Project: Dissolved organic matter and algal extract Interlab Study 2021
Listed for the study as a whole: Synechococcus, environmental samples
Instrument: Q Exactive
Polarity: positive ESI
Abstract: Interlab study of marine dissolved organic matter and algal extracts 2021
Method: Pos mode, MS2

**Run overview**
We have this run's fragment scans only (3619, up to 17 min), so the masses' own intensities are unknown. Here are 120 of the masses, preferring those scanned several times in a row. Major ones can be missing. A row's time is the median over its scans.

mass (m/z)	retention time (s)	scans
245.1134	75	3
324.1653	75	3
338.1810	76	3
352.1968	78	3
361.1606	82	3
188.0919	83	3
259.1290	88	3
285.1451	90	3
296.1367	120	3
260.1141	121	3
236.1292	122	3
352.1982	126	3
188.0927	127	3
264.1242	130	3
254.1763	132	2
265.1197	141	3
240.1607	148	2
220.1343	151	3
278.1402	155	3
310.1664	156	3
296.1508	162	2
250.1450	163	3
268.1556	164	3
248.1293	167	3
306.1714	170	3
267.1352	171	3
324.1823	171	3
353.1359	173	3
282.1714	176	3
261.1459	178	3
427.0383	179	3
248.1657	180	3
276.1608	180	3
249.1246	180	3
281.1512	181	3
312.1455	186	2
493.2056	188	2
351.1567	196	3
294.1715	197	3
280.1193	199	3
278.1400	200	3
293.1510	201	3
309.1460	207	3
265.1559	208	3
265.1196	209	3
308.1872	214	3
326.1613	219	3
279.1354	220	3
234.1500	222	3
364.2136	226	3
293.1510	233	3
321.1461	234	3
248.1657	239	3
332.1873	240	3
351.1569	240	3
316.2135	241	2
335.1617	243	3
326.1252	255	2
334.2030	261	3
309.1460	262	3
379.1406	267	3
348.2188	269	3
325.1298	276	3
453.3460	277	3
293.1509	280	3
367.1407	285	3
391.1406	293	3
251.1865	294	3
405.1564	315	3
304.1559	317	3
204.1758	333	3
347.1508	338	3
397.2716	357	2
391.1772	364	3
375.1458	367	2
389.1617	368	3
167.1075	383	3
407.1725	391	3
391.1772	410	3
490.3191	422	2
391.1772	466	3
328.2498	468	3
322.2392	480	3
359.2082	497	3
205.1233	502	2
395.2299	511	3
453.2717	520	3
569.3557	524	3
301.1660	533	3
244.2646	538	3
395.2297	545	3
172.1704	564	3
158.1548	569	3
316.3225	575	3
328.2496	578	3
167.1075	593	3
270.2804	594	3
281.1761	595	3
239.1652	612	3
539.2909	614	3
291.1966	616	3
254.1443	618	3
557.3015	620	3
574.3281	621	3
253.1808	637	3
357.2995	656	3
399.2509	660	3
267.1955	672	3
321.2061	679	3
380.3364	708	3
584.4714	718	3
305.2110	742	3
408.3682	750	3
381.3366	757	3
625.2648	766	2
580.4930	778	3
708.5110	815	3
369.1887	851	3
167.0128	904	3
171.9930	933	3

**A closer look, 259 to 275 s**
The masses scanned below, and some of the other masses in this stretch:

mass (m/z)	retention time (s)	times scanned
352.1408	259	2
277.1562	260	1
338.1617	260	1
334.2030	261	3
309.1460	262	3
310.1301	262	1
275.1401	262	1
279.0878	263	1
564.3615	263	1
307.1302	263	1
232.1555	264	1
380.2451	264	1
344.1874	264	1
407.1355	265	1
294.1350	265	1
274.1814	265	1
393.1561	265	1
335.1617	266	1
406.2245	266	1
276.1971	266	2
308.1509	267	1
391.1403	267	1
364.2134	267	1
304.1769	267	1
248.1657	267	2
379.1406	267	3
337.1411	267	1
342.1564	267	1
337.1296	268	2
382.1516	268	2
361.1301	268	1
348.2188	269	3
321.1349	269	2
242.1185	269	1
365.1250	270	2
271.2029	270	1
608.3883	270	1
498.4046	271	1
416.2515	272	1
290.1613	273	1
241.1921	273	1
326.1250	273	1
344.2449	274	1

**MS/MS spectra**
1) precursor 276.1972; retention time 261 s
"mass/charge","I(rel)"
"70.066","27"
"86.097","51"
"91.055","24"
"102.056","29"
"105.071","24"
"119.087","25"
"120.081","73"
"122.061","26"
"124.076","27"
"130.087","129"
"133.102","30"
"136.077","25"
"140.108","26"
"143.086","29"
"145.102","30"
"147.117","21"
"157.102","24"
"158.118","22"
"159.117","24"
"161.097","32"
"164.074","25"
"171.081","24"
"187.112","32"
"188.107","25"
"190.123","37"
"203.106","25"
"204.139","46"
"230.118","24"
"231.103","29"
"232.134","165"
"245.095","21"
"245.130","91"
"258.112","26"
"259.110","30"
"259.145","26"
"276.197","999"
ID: Ion formula C17H26NO2+; adduct and structure open.
Fragment ions: m/z 276.197 C17H26NO2+ precursor | m/z 232.134 C14H18NO2+ | m/z 204.139 C13H18NO+ | m/z 190.123 C12H16NO+ | m/z 187.112 C13H15O+ | m/z 161.097 C11H13O+ | m/z 158.118 C8H16NO2+ | m/z 157.102 C12H13+ | m/z 147.117 C11H15+ | m/z 145.102 C11H13+ | m/z 143.086 C11H11+ | m/z 140.108 C8H14NO+ | m/z 136.077 C8H10NO+ | m/z 130.087 C6H12NO2+ | m/z 124.076 C7H10NO+ | m/z 122.061 C7H8NO+ | m/z 120.081 C8H10N+ | m/z 119.087 C9H11+ | m/z 105.071 C8H9+ | m/z 102.056 C4H8NO2+ | m/z 91.055 C7H7+ | m/z 86.097 C5H12N+ | m/z 70.066 C4H8N+

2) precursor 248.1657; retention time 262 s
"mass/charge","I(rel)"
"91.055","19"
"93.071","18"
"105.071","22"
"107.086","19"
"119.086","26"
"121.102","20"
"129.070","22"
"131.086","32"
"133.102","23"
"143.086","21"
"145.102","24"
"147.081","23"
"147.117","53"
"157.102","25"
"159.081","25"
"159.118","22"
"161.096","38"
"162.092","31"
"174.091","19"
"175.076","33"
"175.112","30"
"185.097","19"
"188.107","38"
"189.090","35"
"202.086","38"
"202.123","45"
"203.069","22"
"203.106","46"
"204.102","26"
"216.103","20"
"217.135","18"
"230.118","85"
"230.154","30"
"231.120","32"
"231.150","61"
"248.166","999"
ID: Ion formula C15H22NO2+; adduct and structure open.
Fragment ions: m/z 248.166 C15H22NO2+ precursor | m/z 204.102 C12H14NO2+ | m/z 202.123 C13H16NO+ | m/z 185.097 C13H13O+ | m/z 175.112 C12H15O+ | m/z 175.076 C11H11O2+ | m/z 162.092 C10H12NO+ | m/z 161.096 C11H13O+ | m/z 159.118 C12H15+ | m/z 159.081 C11H11O+ | m/z 157.102 C12H13+ | m/z 147.117 C11H15+ | m/z 147.081 C10H11O+ | m/z 145.102 C11H13+ | m/z 143.086 C11H11+ | m/z 131.086 C10H11+ | m/z 129.070 C10H9+ | m/z 119.086 C9H11+ | m/z 107.086 C8H11+ | m/z 105.071 C8H9+ | m/z 93.071 C7H9+ | m/z 91.055 C7H7+

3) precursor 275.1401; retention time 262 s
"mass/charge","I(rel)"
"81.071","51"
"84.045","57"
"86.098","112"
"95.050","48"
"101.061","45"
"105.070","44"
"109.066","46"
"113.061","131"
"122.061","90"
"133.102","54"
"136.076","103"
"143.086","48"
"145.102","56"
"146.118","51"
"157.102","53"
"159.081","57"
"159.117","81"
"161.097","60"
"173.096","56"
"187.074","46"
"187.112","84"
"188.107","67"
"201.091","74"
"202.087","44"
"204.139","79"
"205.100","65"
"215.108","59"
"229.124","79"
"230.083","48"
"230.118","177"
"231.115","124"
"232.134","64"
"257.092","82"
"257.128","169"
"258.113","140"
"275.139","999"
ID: Ion formula probably C15H19N2O3+.
Fragment ions: m/z 275.139 C15H19N2O3+ precursor | m/z 232.134 C14H18NO2+ | m/z 231.115 C13H15N2O2+ | m/z 230.118 C14H16NO2+ | m/z 230.083 C13H12NO3+ | m/z 215.108 C14H15O2+ | m/z 204.139 C13H18NO+ | m/z 202.087 C12H12NO2+ | m/z 201.091 C13H13O2+ | m/z 188.107 C12H14NO+ | m/z 187.112 C13H15O+ | m/z 173.096 C12H13O+ | m/z 161.097 C11H13O+ | m/z 159.117 C12H15+ | m/z 159.081 C11H11O+ | m/z 157.102 C12H13+ | m/z 145.102 C11H13+ | m/z 143.086 C11H11+ | m/z 136.076 C8H10NO+ | m/z 122.061 C7H8NO+ | m/z 113.061 C6H9O2+ | m/z 109.066 C7H9O+ | m/z 105.070 C8H9+ | m/z 101.061 C5H9O2+ | m/z 95.050 C6H7O+ | m/z 86.098 C5H12N+ | m/z 84.045 C4H6NO+ | m/z 81.071 C6H9+

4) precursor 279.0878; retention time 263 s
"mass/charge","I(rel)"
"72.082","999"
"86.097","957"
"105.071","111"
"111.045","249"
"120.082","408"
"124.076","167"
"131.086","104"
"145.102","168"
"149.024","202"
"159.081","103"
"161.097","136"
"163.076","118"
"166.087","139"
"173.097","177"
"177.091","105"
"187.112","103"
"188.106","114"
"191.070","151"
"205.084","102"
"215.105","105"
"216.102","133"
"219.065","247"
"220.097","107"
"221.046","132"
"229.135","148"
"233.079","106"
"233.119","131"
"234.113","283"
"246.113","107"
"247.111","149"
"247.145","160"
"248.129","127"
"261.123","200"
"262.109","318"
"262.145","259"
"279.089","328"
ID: By mass alone: 145.102 C11H13+, 131.086 C10H11+, 120.082 C8H10N+, 111.045 C6H7O2+, 105.071 C8H9+, 86.097 C5H12N+, 72.082 C4H10N+. Commonly read as 120.082 (phenylalanine immonium), 86.097 (leucine or isoleucine immonium), though other structures fit.

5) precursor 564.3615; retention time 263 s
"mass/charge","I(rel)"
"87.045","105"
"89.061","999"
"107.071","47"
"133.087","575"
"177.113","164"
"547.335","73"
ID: Neutral formula C24H50O13 ([M+NH4]+); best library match dodecaethylene glycol, SMILES O(CCO)CCOCCOCCOCCOCCOCCOCCOCCOCCOCCOCCO. Belongs to Organic oxygen compounds > Organooxygen compounds.
Fragment ions: m/z 547.335 C24H51O13+ | m/z 177.113 C8H17O4+ (piece *CCOCCOCCOCCO) | m/z 89.061 C4H9O2+ (piece *CCOCCO) | m/z 87.045 C4H7O2+

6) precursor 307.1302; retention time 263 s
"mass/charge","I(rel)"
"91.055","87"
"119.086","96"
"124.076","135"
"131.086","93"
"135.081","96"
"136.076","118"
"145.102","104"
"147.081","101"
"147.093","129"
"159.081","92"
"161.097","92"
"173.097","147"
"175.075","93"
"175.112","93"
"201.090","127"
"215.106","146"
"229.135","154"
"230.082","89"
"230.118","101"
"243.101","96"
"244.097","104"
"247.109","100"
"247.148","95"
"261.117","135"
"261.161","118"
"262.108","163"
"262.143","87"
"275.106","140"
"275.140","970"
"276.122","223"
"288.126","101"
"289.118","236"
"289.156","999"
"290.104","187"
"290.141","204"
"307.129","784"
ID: Ion formula probably C15H19N2O5+. This scan alone may not settle the call.

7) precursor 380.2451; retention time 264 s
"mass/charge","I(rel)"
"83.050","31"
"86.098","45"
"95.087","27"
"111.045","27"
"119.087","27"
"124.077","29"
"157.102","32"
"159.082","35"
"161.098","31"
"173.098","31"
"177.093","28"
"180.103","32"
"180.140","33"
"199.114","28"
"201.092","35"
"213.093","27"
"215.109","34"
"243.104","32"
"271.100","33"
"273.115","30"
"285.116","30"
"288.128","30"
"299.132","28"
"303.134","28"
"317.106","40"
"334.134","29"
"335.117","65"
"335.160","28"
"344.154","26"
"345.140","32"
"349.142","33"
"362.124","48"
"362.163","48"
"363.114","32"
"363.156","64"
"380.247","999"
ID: Ion formula probably C21H34NO5+.

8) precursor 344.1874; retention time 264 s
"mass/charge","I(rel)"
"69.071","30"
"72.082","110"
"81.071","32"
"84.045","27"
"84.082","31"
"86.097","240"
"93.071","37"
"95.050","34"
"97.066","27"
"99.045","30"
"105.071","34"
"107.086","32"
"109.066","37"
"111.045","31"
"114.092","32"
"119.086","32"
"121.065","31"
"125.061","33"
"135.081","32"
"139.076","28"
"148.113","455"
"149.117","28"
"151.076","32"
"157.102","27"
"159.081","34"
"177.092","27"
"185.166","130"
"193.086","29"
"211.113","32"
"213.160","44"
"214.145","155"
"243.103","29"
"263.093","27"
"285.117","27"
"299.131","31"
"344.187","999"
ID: Ion formula C20H26NO4+; adduct and structure open.
Fragment ions: m/z 344.187 C20H26NO4+ precursor | m/z 299.131 C18H19O4+ | m/z 243.103 C15H15O3+ | m/z 214.145 C11H20NO3+ | m/z 211.113 C15H15O+ | m/z 193.086 C11H13O3+ | m/z 177.092 C11H13O2+ | m/z 159.081 C11H11O+ | m/z 157.102 C12H13+ | m/z 151.076 C9H11O2+ | m/z 148.113 C10H14N+ | m/z 139.076 C8H11O2+ | m/z 125.061 C7H9O2+ | m/z 121.065 C8H9O+ | m/z 119.086 C9H11+ | m/z 114.092 C6H12NO+ | m/z 111.045 C6H7O2+ | m/z 109.066 C7H9O+ | m/z 107.086 C8H11+ | m/z 105.071 C8H9+ | m/z 99.045 C5H7O2+ | m/z 97.066 C6H9O+ | m/z 95.050 C6H7O+ | m/z 93.071 C7H9+ | m/z 86.097 C5H12N+ | m/z 84.082 C5H10N+ | m/z 84.045 C4H6NO+ | m/z 81.071 C6H9+ | m/z 72.082 C4H10N+ | m/z 69.071 C5H9+

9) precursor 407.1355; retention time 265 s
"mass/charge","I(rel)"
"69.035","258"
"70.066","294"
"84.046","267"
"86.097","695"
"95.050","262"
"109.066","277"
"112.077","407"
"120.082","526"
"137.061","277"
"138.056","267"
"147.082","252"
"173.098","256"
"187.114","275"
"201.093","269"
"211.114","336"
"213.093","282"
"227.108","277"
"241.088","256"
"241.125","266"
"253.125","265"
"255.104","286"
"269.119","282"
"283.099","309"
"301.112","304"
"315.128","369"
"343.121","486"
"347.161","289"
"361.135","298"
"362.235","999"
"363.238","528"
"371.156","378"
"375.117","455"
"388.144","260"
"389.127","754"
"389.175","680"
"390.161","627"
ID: Precursor loses CH2O2 + H2O to 343.121. By mass alone: 138.056 C7H8NO2+, 120.082 C8H10N+, 112.077 C6H10NO+, 109.066 C7H9O+, 95.050 C6H7O+, 86.097 C5H12N+, 84.046 C4H6NO+, 69.035 C4H5O+. Commonly read as 120.082 (phenylalanine immonium), 86.097 (leucine or isoleucine immonium), 84.046 (glutamate or glutamine fragment), though other structures fit.

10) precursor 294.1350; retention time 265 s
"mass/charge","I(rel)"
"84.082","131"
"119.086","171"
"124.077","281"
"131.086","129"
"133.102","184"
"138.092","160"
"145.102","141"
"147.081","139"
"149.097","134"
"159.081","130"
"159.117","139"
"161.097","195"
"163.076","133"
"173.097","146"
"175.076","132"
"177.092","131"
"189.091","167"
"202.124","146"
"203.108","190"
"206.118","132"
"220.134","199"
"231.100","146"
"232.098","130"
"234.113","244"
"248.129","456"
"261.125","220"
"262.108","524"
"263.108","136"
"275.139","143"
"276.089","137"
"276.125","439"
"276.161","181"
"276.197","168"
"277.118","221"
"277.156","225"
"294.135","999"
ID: Ion formula C15H20NO5+; adduct and structure open.
Fragment ions: m/z 294.135 C15H20NO5+ precursor | m/z 276.125 C15H18NO4+ | m/z 262.108 C14H16NO4+ | m/z 248.129 C14H18NO3+ | m/z 234.113 C13H16NO3+ | m/z 232.098 C13H14NO3+ | m/z 220.134 C13H18NO2+ | m/z 206.118 C12H16NO2+ | m/z 203.108 C13H15O2+ | m/z 202.124 C13H16NO+ | m/z 177.092 C11H13O2+ | m/z 175.076 C11H11O2+ | m/z 173.097 C12H13O+ | m/z 163.076 C10H11O2+ | m/z 161.097 C11H13O+ | m/z 159.117 C12H15+ | m/z 159.081 C11H11O+ | m/z 149.097 C10H13O+ | m/z 147.081 C10H11O+ | m/z 145.102 C11H13+ | m/z 138.092 C8H12NO+ | m/z 131.086 C10H11+ | m/z 124.077 C7H10NO+ | m/z 119.086 C9H11+ | m/z 84.082 C5H10N+

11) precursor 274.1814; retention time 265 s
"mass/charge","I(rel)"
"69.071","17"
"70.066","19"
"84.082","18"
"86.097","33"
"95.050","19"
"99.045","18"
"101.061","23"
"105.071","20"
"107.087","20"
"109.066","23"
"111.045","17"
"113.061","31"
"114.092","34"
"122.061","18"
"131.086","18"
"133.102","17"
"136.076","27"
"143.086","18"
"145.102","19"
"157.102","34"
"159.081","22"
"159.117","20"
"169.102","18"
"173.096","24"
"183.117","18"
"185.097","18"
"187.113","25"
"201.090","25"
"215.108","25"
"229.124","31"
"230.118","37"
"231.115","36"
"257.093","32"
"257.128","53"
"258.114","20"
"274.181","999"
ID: Ion formula probably C17H24NO2+.
Fragment ions: m/z 274.181 C17H24NO2+ precursor | m/z 229.124 C15H17O2+ | m/z 215.108 C14H15O2+ | m/z 187.113 C13H15O+ | m/z 185.097 C13H13O+ | m/z 183.117 C14H15+ | m/z 173.096 C12H13O+ | m/z 169.102 C13H13+ | m/z 159.117 C12H15+ | m/z 159.081 C11H11O+ | m/z 157.102 C12H13+ | m/z 145.102 C11H13+ | m/z 143.086 C11H11+ | m/z 136.076 C8H10NO+ | m/z 131.086 C10H11+ | m/z 122.061 C7H8NO+ | m/z 114.092 C6H12NO+ | m/z 113.061 C6H9O2+ | m/z 111.045 C6H7O2+ | m/z 109.066 C7H9O+ | m/z 107.087 C8H11+ | m/z 105.071 C8H9+ | m/z 101.061 C5H9O2+ | m/z 99.045 C5H7O2+ | m/z 95.050 C6H7O+ | m/z 86.097 C5H12N+ | m/z 84.082 C5H10N+ | m/z 70.066 C4H8N+ | m/z 69.071 C5H9+

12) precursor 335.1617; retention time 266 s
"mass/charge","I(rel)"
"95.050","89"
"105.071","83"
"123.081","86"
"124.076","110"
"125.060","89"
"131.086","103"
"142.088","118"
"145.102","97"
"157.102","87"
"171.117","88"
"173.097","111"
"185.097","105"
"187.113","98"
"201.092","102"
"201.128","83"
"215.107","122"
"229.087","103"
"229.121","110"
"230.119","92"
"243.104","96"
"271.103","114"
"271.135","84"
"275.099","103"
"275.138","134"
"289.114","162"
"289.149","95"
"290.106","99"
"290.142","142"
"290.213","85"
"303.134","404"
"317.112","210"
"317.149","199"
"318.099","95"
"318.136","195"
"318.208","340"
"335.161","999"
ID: C17H23N2O5+; most likely C17H22N2O5 as [M+H]+. No structure assigned. This scan alone may not settle the call.
Fragment ions: m/z 335.161 C17H23N2O5+ precursor | m/z 318.136 C17H20NO5+ | m/z 290.106 C15H16NO5+ | m/z 243.104 C15H15O3+ | m/z 230.119 C14H16NO2+ | m/z 229.087 C14H13O3+ | m/z 215.107 C14H15O2+ | m/z 201.128 C14H17O+ | m/z 201.092 C13H13O2+ | m/z 187.113 C13H15O+ | m/z 185.097 C13H13O+ | m/z 173.097 C12H13O+ | m/z 171.117 C13H15+ | m/z 157.102 C12H13+ | m/z 145.102 C11H13+ | m/z 142.088 C7H12NO2+ | m/z 131.086 C10H11+ | m/z 125.060 C7H9O2+ | m/z 124.076 C7H10NO+ | m/z 105.071 C8H9+ | m/z 95.050 C6H7O+

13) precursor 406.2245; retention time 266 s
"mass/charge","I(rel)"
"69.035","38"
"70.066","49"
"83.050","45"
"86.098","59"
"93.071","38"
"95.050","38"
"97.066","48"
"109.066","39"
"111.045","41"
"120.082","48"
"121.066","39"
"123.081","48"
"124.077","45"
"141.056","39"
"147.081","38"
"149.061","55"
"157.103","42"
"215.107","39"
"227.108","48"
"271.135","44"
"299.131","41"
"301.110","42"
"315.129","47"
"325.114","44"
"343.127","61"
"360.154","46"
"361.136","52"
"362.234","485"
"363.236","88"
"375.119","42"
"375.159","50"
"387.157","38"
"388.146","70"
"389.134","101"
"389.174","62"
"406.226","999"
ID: Ion formula probably C22H32NO6+.
Fragment ions: m/z 406.226 C22H32NO6+ precursor | m/z 362.234 C21H32NO4+ | m/z 271.135 C17H19O3+ | m/z 227.108 C15H15O2+ | m/z 215.107 C14H15O2+ | m/z 157.103 C12H13+ | m/z 149.061 C9H9O2+ | m/z 147.081 C10H11O+ | m/z 141.056 C7H9O3+ | m/z 121.066 C8H9O+ | m/z 111.045 C6H7O2+ | m/z 109.066 C7H9O+ | m/z 97.066 C6H9O+ | m/z 95.050 C6H7O+ | m/z 93.071 C7H9+ | m/z 83.050 C5H7O+ | m/z 69.035 C4H5O+

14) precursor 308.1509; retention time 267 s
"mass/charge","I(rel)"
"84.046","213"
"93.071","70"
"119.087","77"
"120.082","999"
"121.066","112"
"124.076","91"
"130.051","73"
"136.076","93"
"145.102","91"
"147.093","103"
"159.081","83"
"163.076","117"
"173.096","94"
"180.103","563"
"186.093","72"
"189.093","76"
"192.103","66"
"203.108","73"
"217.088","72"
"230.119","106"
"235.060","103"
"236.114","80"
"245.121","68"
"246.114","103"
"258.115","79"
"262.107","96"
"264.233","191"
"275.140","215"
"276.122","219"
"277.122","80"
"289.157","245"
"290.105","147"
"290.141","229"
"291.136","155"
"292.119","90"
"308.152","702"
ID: C16H22NO5+; most likely C16H21NO5 as [M+H]+. No structure assigned. Likely class: Carboxylic acids and derivatives.
Fragment ions: m/z 308.152 C16H22NO5+ precursor | m/z 292.119 C15H18NO5+ | m/z 290.141 C16H20NO4+ | m/z 258.115 C15H16NO3+ | m/z 246.114 C14H16NO3+ | m/z 230.119 C14H16NO2+ | m/z 217.088 C13H13O3+ | m/z 203.108 C13H15O2+ | m/z 192.103 C11H14NO2+ | m/z 189.093 C12H13O2+ | m/z 186.093 C12H12NO+ | m/z 180.103 C10H14NO2+ | m/z 173.096 C12H13O+ | m/z 163.076 C10H11O2+ | m/z 159.081 C11H11O+ | m/z 145.102 C11H13+ | m/z 136.076 C8H10NO+ | m/z 130.051 C5H8NO3+ | m/z 124.076 C7H10NO+ | m/z 121.066 C8H9O+ | m/z 120.082 C8H10N+ | m/z 119.087 C9H11+ | m/z 93.071 C7H9+ | m/z 84.046 C4H6NO+

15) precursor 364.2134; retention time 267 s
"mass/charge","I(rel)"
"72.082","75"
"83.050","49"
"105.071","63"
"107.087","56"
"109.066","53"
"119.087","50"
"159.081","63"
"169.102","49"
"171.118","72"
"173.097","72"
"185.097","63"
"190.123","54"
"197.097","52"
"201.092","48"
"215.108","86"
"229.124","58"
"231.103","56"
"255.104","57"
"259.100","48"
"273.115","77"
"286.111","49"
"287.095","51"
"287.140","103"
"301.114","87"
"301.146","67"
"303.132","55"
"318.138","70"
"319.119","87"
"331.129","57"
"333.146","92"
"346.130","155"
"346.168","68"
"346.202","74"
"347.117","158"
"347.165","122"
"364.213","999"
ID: Ion formula probably C20H30NO5+.

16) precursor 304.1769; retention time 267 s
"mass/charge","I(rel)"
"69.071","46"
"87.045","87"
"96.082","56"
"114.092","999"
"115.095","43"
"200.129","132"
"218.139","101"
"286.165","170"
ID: C14H26NO6+; most likely C14H25NO6 as [M+H]+. No structure assigned. Likely class: Fatty Acyls.
Fragment ions: m/z 286.165 C14H24NO5+ | m/z 218.139 C10H20NO4+ | m/z 200.129 C10H18NO3+ | m/z 114.092 C6H12NO+ | m/z 96.082 C6H10N+ | m/z 87.045 C4H7O2+ | m/z 69.071 C5H9+

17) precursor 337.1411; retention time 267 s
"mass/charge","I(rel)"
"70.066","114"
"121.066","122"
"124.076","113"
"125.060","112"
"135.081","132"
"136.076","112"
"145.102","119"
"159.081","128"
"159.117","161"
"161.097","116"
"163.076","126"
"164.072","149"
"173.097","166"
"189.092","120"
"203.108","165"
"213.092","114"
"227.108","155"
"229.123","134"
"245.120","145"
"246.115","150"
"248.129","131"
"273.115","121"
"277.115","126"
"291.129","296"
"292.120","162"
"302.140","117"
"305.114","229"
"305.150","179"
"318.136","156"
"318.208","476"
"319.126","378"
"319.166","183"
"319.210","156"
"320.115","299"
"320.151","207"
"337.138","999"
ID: Ion formula probably C16H21N2O6+. This scan alone may not settle the call.
Fragment ions: m/z 337.138 C16H21N2O6+ precursor | m/z 320.115 C16H18NO6+ | m/z 305.114 C15H17N2O5+ | m/z 292.120 C15H18NO5+ | m/z 248.129 C14H18NO3+ | m/z 246.115 C14H16NO3+ | m/z 245.120 C15H17O3+ | m/z 229.123 C15H17O2+ | m/z 227.108 C15H15O2+ | m/z 213.092 C14H13O2+ | m/z 203.108 C13H15O2+ | m/z 189.092 C12H13O2+ | m/z 173.097 C12H13O+ | m/z 164.072 C9H10NO2+ | m/z 163.076 C10H11O2+ | m/z 161.097 C11H13O+ | m/z 159.117 C12H15+ | m/z 159.081 C11H11O+ | m/z 145.102 C11H13+ | m/z 136.076 C8H10NO+ | m/z 125.060 C7H9O2+ | m/z 124.076 C7H10NO+ | m/z 121.066 C8H9O+ | m/z 70.066 C4H8N+

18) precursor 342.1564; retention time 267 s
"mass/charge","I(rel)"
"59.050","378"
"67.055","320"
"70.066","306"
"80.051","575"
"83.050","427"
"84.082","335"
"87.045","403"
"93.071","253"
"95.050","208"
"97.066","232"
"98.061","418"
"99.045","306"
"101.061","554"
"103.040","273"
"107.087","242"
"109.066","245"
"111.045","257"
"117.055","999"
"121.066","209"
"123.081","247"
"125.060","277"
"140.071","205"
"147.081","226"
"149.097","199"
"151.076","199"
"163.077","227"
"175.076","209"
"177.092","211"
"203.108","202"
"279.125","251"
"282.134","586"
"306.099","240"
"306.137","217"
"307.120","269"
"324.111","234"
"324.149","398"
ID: Ion formula C16H24NO7+; adduct and structure open.
Fragment ions: m/z 307.120 C16H19O6+ | m/z 306.137 C16H20NO5+ | m/z 282.134 C14H20NO5+ | m/z 279.125 C15H19O5+ | m/z 203.108 C13H15O2+ | m/z 177.092 C11H13O2+ | m/z 175.076 C11H11O2+ | m/z 163.077 C10H11O2+ | m/z 151.076 C9H11O2+ | m/z 149.097 C10H13O+ | m/z 147.081 C10H11O+ | m/z 140.071 C7H10NO2+ | m/z 125.060 C7H9O2+ | m/z 121.066 C8H9O+ | m/z 117.055 C5H9O3+ | m/z 111.045 C6H7O2+ | m/z 109.066 C7H9O+ | m/z 107.087 C8H11+ | m/z 103.040 C4H7O3+ | m/z 101.061 C5H9O2+ | m/z 99.045 C5H7O2+ | m/z 98.061 C5H8NO+ | m/z 97.066 C6H9O+ | m/z 95.050 C6H7O+ | m/z 93.071 C7H9+ | m/z 87.045 C4H7O2+ | m/z 84.082 C5H10N+ | m/z 83.050 C5H7O+ | m/z 80.051 C5H6N+ | m/z 70.066 C4H8N+ | m/z 67.055 C5H7+ | m/z 59.050 C3H7O+

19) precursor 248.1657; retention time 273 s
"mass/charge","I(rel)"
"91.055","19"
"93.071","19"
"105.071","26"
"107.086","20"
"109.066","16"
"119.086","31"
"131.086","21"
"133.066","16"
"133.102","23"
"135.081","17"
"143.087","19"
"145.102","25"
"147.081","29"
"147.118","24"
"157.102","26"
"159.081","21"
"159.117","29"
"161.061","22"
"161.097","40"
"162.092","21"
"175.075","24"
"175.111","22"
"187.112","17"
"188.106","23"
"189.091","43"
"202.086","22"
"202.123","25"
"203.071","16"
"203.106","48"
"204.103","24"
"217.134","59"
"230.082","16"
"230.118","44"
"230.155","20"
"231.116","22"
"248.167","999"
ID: Ion formula C15H22NO2+; adduct and structure open.
Fragment ions: m/z 248.167 C15H22NO2+ precursor | m/z 230.155 C15H20NO+ | m/z 204.103 C12H14NO2+ | m/z 202.123 C13H16NO+ | m/z 187.112 C13H15O+ | m/z 162.092 C10H12NO+ | m/z 161.097 C11H13O+ | m/z 161.061 C10H9O2+ | m/z 159.117 C12H15+ | m/z 159.081 C11H11O+ | m/z 157.102 C12H13+ | m/z 147.118 C11H15+ | m/z 147.081 C10H11O+ | m/z 145.102 C11H13+ | m/z 143.087 C11H11+ | m/z 133.066 C9H9O+ | m/z 131.086 C10H11+ | m/z 119.086 C9H11+ | m/z 109.066 C7H9O+ | m/z 107.086 C8H11+ | m/z 105.071 C8H9+ | m/z 93.071 C7H9+ | m/z 91.055 C7H7+

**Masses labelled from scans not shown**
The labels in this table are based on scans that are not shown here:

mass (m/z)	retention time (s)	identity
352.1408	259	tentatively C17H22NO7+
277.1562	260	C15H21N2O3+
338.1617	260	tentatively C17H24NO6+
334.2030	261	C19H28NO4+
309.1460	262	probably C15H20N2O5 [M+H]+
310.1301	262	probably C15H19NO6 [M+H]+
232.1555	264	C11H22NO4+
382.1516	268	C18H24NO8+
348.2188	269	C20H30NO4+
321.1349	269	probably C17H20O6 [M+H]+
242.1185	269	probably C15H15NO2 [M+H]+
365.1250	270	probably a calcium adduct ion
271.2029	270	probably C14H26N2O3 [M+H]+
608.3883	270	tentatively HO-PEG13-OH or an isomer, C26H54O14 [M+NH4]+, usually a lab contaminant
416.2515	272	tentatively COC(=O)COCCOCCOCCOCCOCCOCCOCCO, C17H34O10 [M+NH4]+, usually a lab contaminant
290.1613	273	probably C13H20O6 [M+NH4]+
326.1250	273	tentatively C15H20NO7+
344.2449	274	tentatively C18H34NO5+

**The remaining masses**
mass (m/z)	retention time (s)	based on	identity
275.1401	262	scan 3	tentatively C15H19N2O3+
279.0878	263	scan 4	unknown
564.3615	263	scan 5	putatively dodecaethylene glycol, C24H50O13 [M+NH4]+, usually a lab contaminant
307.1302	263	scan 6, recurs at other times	tentatively C15H19N2O5+ (perhaps background, or a peak's tail)
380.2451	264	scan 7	tentatively C21H34NO5+
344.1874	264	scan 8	C20H26NO4+
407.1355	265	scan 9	unknown
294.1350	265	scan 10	C15H20NO5+
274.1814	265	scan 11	tentatively C17H24NO2+
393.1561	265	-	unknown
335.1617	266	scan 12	probably C17H22N2O5 [M+H]+
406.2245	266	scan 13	tentatively C22H32NO6+
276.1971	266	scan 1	C17H26NO2+
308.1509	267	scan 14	probably C16H21NO5 [M+H]+
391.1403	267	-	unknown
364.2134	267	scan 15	tentatively C20H30NO5+
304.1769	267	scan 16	probably C14H25NO6 [M+H]+
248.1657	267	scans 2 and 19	C15H22NO2+
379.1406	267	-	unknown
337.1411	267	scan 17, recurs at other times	tentatively C16H21N2O6+ (perhaps background, or a peak's tail)
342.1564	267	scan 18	C16H24NO7+
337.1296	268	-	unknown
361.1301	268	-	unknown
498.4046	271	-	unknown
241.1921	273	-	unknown